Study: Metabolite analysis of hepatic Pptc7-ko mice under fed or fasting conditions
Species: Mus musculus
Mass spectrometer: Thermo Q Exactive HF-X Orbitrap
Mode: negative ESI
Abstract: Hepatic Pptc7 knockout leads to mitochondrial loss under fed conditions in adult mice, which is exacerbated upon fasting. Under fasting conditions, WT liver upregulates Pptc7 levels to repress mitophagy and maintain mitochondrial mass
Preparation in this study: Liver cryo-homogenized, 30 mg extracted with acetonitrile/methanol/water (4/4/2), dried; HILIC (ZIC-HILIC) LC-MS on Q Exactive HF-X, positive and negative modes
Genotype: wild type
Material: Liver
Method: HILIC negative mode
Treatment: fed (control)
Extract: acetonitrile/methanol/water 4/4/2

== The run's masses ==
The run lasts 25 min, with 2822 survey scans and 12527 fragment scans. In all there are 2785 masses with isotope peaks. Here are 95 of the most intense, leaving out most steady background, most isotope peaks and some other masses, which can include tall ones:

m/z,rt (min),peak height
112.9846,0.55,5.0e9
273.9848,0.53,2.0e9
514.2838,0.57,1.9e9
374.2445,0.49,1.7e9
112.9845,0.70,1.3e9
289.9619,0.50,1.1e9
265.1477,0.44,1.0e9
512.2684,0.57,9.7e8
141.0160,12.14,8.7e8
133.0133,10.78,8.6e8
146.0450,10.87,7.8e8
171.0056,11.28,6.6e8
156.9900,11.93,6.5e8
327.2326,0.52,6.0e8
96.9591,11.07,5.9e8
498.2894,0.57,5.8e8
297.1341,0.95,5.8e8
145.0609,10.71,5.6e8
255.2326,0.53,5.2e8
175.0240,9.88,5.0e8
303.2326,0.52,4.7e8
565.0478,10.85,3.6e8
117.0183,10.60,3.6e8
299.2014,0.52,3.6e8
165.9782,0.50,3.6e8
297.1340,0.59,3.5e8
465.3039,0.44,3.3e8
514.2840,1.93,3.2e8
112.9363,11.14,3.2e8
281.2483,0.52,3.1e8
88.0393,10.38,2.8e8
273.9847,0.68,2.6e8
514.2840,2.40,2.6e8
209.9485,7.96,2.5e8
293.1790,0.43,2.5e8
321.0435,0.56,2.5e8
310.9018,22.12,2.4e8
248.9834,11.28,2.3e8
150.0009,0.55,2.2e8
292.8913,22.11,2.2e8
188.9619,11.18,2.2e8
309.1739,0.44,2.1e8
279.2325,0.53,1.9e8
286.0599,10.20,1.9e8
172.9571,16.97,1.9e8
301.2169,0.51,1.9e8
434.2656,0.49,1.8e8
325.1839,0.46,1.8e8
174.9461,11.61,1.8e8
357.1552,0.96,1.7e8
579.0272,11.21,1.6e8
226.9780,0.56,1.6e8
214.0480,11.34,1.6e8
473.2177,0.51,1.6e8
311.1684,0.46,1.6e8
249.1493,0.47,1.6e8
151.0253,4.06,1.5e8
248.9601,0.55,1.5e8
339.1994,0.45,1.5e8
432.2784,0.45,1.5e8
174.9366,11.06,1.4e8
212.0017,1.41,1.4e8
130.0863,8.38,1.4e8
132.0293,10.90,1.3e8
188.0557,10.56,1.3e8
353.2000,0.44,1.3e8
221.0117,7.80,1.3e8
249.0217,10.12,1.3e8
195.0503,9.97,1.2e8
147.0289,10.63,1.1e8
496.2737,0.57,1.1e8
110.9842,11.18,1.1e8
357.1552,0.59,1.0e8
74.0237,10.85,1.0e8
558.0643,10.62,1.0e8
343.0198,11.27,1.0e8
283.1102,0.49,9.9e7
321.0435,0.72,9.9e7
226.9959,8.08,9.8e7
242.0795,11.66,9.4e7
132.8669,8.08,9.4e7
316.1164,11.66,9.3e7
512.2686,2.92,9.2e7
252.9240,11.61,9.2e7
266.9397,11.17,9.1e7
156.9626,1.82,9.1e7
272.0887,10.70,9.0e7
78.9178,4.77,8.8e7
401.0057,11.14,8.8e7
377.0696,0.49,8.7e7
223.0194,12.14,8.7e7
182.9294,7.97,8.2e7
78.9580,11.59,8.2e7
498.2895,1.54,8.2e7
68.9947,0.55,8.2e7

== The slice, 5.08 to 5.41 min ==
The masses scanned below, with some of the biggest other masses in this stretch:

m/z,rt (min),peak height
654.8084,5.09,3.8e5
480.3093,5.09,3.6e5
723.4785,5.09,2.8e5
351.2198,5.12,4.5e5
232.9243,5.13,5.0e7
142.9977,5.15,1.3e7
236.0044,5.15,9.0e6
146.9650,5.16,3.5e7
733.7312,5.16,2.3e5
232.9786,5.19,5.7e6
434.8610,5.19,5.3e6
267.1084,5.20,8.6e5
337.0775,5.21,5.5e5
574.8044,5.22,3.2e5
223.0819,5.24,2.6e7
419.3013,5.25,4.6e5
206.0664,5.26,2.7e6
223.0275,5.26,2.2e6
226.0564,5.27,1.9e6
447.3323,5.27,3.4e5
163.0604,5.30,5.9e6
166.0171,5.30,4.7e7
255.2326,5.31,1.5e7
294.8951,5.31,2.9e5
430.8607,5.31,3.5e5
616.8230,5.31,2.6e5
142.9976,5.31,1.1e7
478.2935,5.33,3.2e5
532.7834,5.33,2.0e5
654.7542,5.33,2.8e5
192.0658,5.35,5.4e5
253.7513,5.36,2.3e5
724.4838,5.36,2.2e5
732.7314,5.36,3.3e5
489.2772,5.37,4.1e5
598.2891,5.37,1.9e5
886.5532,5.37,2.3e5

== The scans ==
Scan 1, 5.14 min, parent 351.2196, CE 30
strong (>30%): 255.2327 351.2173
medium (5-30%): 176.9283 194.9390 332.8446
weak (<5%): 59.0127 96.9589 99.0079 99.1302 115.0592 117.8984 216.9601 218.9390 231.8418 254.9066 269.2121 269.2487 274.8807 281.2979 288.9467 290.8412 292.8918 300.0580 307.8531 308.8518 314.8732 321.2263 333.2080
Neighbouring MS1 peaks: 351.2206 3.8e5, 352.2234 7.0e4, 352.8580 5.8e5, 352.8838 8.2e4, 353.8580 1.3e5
Candidate ion formulas, none certain: C20H31O5- 0.38; C17H35O5S- 0.13; C19H32N2O2P- 0.11.

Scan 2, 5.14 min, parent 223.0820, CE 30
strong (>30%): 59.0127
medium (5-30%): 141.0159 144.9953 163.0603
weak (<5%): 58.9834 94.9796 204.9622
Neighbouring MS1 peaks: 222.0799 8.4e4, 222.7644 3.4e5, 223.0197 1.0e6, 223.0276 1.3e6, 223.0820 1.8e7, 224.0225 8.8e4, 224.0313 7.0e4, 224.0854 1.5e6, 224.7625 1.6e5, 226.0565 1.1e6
The ion is C8H15O7-. Confidence 1.00.
Peak assignments:
59.0127 = C2H3O2-
163.0603 = C6H11O5- (C2H4O2 lost)
Possible structures for C6H12O5 [M+CH3COO]- (probability):
Rhamnose, CC1OC(O)C(O)C(O)C1O 49%
1,5-anhydro-glucitol, OCC1OCC(O)C(O)C1O 8%
other 43%

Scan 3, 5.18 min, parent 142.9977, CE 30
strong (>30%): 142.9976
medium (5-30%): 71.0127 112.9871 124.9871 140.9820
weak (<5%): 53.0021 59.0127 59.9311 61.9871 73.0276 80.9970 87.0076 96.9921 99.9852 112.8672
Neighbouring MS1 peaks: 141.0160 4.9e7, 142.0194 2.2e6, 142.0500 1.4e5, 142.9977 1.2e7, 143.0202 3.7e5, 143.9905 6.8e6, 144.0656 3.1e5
The ion is C5H3O5-. Confidence 1.00.
Peak assignments:
53.0021 = C3HO- (C2H2O4 lost)
59.0127 = C2H3O2- (C3O3 lost)
71.0127 = C3H3O2- (C2O3 lost)
80.9970 = C4HO2- (CH2O3 lost)
87.0076 = C3H3O3- (C2O2 lost)
96.9921 = C4HO3- (CH2O2 lost)
112.9871 = C4HO4- (CH2O lost)
142.9976 = C5H3O5- (precursor)

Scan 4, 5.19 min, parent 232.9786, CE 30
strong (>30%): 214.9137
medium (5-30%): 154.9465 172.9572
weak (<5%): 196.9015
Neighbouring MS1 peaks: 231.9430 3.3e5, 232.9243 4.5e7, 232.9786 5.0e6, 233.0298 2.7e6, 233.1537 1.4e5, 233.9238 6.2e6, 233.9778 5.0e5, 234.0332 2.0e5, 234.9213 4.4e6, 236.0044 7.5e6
Reads as inorganic or metal-containing ion. Confidence 0.80. The spectrum may be mixed.

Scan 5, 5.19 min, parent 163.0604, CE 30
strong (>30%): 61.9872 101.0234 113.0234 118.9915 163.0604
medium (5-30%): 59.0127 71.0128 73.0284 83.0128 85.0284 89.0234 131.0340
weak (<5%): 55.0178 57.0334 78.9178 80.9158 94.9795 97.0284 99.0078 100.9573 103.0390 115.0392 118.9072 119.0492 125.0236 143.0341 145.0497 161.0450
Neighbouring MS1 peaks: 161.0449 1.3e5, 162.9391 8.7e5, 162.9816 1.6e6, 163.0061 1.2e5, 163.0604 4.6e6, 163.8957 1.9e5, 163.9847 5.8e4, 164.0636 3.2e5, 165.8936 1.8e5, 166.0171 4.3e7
Comes out with scan 2, and the two masses fit one molecule, C6H12O5, as [M+CH3COO]- there and [M-H]- here. So this ion is probably C6H11O5-.
Peak assignments:
57.0334 = C3H5O-
59.0127 = C2H3O2-
71.0128 = C3H3O2- (C3H8O3 lost)
73.0284 = C3H5O2- (C3H6O3 lost)
83.0128 = C4H3O2-
85.0284 = C4H5O2- (C2H6O3 lost)
89.0234 = C3H5O3- (C3H6O2 lost)
101.0234 = C4H5O3- (C2H6O2 lost)
113.0234 = C5H5O3-
131.0340 = C5H7O4- (CH4O lost)
163.0604 = C6H11O5- (precursor)

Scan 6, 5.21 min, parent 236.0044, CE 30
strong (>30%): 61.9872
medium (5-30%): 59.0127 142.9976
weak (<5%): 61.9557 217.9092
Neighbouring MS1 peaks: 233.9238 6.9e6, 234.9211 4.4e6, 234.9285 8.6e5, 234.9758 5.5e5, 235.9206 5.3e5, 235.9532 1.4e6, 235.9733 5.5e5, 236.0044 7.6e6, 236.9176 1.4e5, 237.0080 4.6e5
Candidate ion formulas, none certain: C6H6NO9- 0.66; C7H10NO4S2- 0.33. If C6H6NO9-: peaks explained: 142.9976 C5H3O5-, 59.0127 C2H3O2-.

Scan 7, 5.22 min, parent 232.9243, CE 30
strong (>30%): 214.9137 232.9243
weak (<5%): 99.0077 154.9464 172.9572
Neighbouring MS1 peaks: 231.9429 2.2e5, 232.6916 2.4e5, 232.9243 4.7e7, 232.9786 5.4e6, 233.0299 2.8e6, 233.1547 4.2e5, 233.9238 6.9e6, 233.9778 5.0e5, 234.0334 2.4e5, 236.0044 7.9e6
Reads as inorganic or metal-containing ion. Confidence 0.80.

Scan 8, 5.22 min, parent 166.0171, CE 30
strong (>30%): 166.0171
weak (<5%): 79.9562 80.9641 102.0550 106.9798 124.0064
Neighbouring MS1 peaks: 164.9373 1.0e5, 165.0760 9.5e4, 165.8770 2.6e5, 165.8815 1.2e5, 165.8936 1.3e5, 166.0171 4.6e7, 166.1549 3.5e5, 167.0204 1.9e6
[M-H]- of C4H9NO4S, probably N-Acetyltaurine, CC(=O)NCCS(=O)(=O)O. Confidence 0.75.
Peak assignments:
80.9641 = HO3S- (C4H7NO lost)
102.0550 = C4H8NO2- (O2S lost)
106.9798 = C2H3O3S- (C2H5NO lost)
124.0064 = C2H6NO3S- taurine
166.0171 = C4H8NO4S- (precursor)
Possible structures for C4H9NO4S [M-H]- (probability):
N-Acetyltaurine, CC(=O)NCCS(=O)(=O)O 75%
other 25%

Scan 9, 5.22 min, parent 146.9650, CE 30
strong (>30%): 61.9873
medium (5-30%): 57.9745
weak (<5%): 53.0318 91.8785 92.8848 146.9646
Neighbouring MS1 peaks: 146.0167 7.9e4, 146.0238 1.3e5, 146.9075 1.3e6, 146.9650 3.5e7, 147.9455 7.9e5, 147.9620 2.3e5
Reads as inorganic or metal-containing ion. Confidence 0.65.

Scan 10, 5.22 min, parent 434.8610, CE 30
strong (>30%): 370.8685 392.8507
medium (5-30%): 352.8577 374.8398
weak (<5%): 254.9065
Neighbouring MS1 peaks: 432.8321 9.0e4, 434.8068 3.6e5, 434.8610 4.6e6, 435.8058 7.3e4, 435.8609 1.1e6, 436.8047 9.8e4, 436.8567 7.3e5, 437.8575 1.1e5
Reads as inorganic or metal-containing ion. Confidence 0.80.

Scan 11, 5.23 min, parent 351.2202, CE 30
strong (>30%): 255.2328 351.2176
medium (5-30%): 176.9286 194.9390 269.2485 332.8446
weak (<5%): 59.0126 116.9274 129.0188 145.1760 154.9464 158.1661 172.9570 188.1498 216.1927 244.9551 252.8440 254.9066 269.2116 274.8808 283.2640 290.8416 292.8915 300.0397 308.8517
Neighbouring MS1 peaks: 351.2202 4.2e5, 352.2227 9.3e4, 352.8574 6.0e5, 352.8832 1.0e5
Candidate ion formulas, none certain: C17H35O5S- 0.22.

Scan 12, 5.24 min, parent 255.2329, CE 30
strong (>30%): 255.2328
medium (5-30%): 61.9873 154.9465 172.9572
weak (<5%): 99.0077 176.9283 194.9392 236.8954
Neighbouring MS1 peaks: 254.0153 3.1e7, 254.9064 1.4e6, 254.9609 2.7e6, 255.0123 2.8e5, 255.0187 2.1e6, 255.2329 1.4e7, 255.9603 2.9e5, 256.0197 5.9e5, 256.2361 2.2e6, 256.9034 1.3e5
Tentative composition C16H31O2-. Possibly formed in the source.

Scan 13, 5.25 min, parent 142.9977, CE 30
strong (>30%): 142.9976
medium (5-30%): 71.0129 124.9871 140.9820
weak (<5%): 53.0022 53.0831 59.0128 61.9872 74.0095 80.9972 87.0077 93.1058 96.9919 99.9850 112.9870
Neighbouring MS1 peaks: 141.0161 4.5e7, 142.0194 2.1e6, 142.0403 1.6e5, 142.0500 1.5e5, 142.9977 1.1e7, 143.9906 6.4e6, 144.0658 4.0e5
The ion is C5H3O5-. Confidence 1.00.
Peak assignments:
53.0022 = C3HO- (C2H2O4 lost)
59.0128 = C2H3O2- (C3O3 lost)
71.0129 = C3H3O2- (C2O3 lost)
80.9972 = C4HO2- (CH2O3 lost)
87.0077 = C3H3O3- (C2O2 lost)
96.9919 = C4HO3- (CH2O2 lost)
112.9870 = C4HO4- (CH2O lost)
142.9976 = C5H3O5- (precursor)

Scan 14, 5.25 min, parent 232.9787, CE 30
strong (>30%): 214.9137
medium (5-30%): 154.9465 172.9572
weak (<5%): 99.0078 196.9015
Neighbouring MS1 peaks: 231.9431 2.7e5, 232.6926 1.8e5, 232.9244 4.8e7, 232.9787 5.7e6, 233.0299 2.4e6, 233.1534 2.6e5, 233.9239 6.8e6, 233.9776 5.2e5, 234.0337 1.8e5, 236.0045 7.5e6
Reads as inorganic or metal-containing ion. Confidence 0.80. The spectrum may be mixed.

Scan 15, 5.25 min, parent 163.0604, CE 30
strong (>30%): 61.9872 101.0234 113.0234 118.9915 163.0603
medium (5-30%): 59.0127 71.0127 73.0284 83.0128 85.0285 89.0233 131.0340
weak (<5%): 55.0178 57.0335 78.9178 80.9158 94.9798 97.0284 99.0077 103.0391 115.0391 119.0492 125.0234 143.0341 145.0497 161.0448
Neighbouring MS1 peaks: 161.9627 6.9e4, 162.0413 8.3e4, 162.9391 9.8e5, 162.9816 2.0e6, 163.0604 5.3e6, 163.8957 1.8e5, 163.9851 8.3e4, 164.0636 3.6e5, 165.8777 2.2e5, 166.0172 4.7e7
Elutes with scan 2, and together they fit one molecule, C6H12O5, as [M+CH3COO]- there and [M-H]- here. That would make the ion C6H11O5-.
Peak assignments:
57.0335 = C3H5O-
59.0127 = C2H3O2-
71.0127 = C3H3O2- (C3H8O3 lost)
73.0284 = C3H5O2- (C3H6O3 lost)
83.0128 = C4H3O2-
85.0285 = C4H5O2- (C2H6O3 lost)
89.0233 = C3H5O3- (C3H6O2 lost)
101.0234 = C4H5O3- (C2H6O2 lost)
113.0234 = C5H5O3-
131.0340 = C5H7O4- (CH4O lost)
163.0603 = C6H11O5- (precursor)

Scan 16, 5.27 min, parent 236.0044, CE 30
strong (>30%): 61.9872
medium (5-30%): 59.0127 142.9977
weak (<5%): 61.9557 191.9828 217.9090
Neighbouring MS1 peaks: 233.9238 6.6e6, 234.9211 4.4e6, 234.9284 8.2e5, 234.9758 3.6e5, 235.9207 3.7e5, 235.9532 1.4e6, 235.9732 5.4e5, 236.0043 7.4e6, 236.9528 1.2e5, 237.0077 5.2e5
Candidate ion formulas, none certain: C6H6NO9- 0.60; C7H10NO4S2- 0.39. If C6H6NO9-: assigned ions: 142.9977 C5H3O5-, 59.0127 C2H3O2-.

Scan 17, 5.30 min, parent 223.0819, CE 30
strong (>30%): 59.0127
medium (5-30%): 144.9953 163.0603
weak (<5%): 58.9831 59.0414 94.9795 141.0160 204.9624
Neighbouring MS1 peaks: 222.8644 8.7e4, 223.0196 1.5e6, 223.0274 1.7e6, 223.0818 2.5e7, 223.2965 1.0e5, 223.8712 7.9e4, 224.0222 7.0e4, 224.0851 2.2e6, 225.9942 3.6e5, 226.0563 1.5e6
The ion is C8H15O7-. Confidence 1.00.
Peak assignments:
59.0127 = C2H3O2-
163.0603 = C6H11O5- (C2H4O2 lost)
Possible structures for C6H12O5 [M+CH3COO]- (probability):
Rhamnose, CC1OC(O)C(O)C(O)C1O 49%
1,5-anhydro-glucitol, OCC1OCC(O)C(O)C1O 8%
other 43%

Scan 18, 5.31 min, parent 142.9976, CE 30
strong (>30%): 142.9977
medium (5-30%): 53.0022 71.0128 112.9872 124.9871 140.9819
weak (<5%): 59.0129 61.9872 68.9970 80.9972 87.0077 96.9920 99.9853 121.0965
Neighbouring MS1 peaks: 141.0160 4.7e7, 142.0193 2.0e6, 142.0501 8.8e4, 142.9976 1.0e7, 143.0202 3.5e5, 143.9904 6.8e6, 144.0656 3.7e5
The ion is C5H3O5-. Confidence 1.00.
Peak assignments:
53.0022 = C3HO- (C2H2O4 lost)
59.0129 = C2H3O2- (C3O3 lost)
68.9970 = C3HO2- (C2H2O3 lost)
71.0128 = C3H3O2- (C2O3 lost)
80.9972 = C4HO2- (CH2O3 lost)
87.0077 = C3H3O3- (C2O2 lost)
96.9920 = C4HO3- (CH2O2 lost)
112.9872 = C4HO4- (CH2O lost)
142.9977 = C5H3O5- (precursor)

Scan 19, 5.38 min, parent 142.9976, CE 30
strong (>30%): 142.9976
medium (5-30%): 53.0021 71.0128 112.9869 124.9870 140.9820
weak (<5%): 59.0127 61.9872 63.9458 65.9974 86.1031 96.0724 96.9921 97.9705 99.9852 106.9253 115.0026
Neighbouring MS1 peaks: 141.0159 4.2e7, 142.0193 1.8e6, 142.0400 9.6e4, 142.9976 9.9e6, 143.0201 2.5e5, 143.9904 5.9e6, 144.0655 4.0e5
The ion is C5H3O5-. Confidence 1.00.
Peak assignments:
53.0021 = C3HO- (C2H2O4 lost)
59.0127 = C2H3O2- (C3O3 lost)
71.0128 = C3H3O2- (C2O3 lost)
96.9921 = C4HO3- (CH2O2 lost)
112.9869 = C4HO4- (CH2O lost)
115.0026 = C4H3O4- (CO lost)
142.9976 = C5H3O5- (precursor)

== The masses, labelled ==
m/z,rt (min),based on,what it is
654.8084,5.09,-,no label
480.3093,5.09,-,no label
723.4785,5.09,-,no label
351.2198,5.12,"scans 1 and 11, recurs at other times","no label (perhaps background, or a peak's tail)"
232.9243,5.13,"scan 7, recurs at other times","probably an inorganic or metal-containing ion (perhaps background, or a peak's tail)"
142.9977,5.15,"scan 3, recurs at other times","C5H3O5- (perhaps background, or a peak's tail)"
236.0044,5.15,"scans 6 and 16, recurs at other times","no label (perhaps background, or a peak's tail)"
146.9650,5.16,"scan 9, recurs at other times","probably an inorganic or metal-containing ion (perhaps background, or a peak's tail)"
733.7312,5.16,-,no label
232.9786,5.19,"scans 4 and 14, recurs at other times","probably an inorganic or metal-containing ion (perhaps background, or a peak's tail)"
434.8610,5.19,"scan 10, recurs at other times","probably an inorganic or metal-containing ion (perhaps background, or a peak's tail)"
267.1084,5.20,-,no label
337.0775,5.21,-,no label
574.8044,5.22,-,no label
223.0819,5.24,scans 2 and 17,"C8H15O7-, which with 163.0604 and 226.0564 fits [M+CH3COO]- of C6H12O5"
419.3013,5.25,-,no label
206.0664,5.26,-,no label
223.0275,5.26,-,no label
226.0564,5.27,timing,probably [M+NO3]- of the molecule that gives 223.0819 (C6H12O5)
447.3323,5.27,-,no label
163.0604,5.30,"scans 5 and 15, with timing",probably [M-H]- of the molecule that gives 223.0819 (C6H12O5)
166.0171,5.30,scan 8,"likely N-Acetyltaurine, C4H9NO4S [M-H]-"
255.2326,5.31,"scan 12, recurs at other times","tentatively C16H31O2- (perhaps background, or a peak's tail)"
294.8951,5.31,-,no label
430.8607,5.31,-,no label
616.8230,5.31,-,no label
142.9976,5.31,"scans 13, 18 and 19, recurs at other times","C5H3O5- (perhaps background, or a peak's tail)"
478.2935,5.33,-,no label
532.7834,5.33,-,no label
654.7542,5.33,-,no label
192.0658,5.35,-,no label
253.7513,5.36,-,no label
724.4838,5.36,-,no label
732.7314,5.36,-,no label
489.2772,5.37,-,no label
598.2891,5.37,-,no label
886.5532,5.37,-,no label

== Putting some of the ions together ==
- At 5.24 min, 3 masses probably come from one molecule, C6H12O5: 223.0819 [M+CH3COO]-, 163.0604 [M-H]- and 226.0564 [M+NO3]-.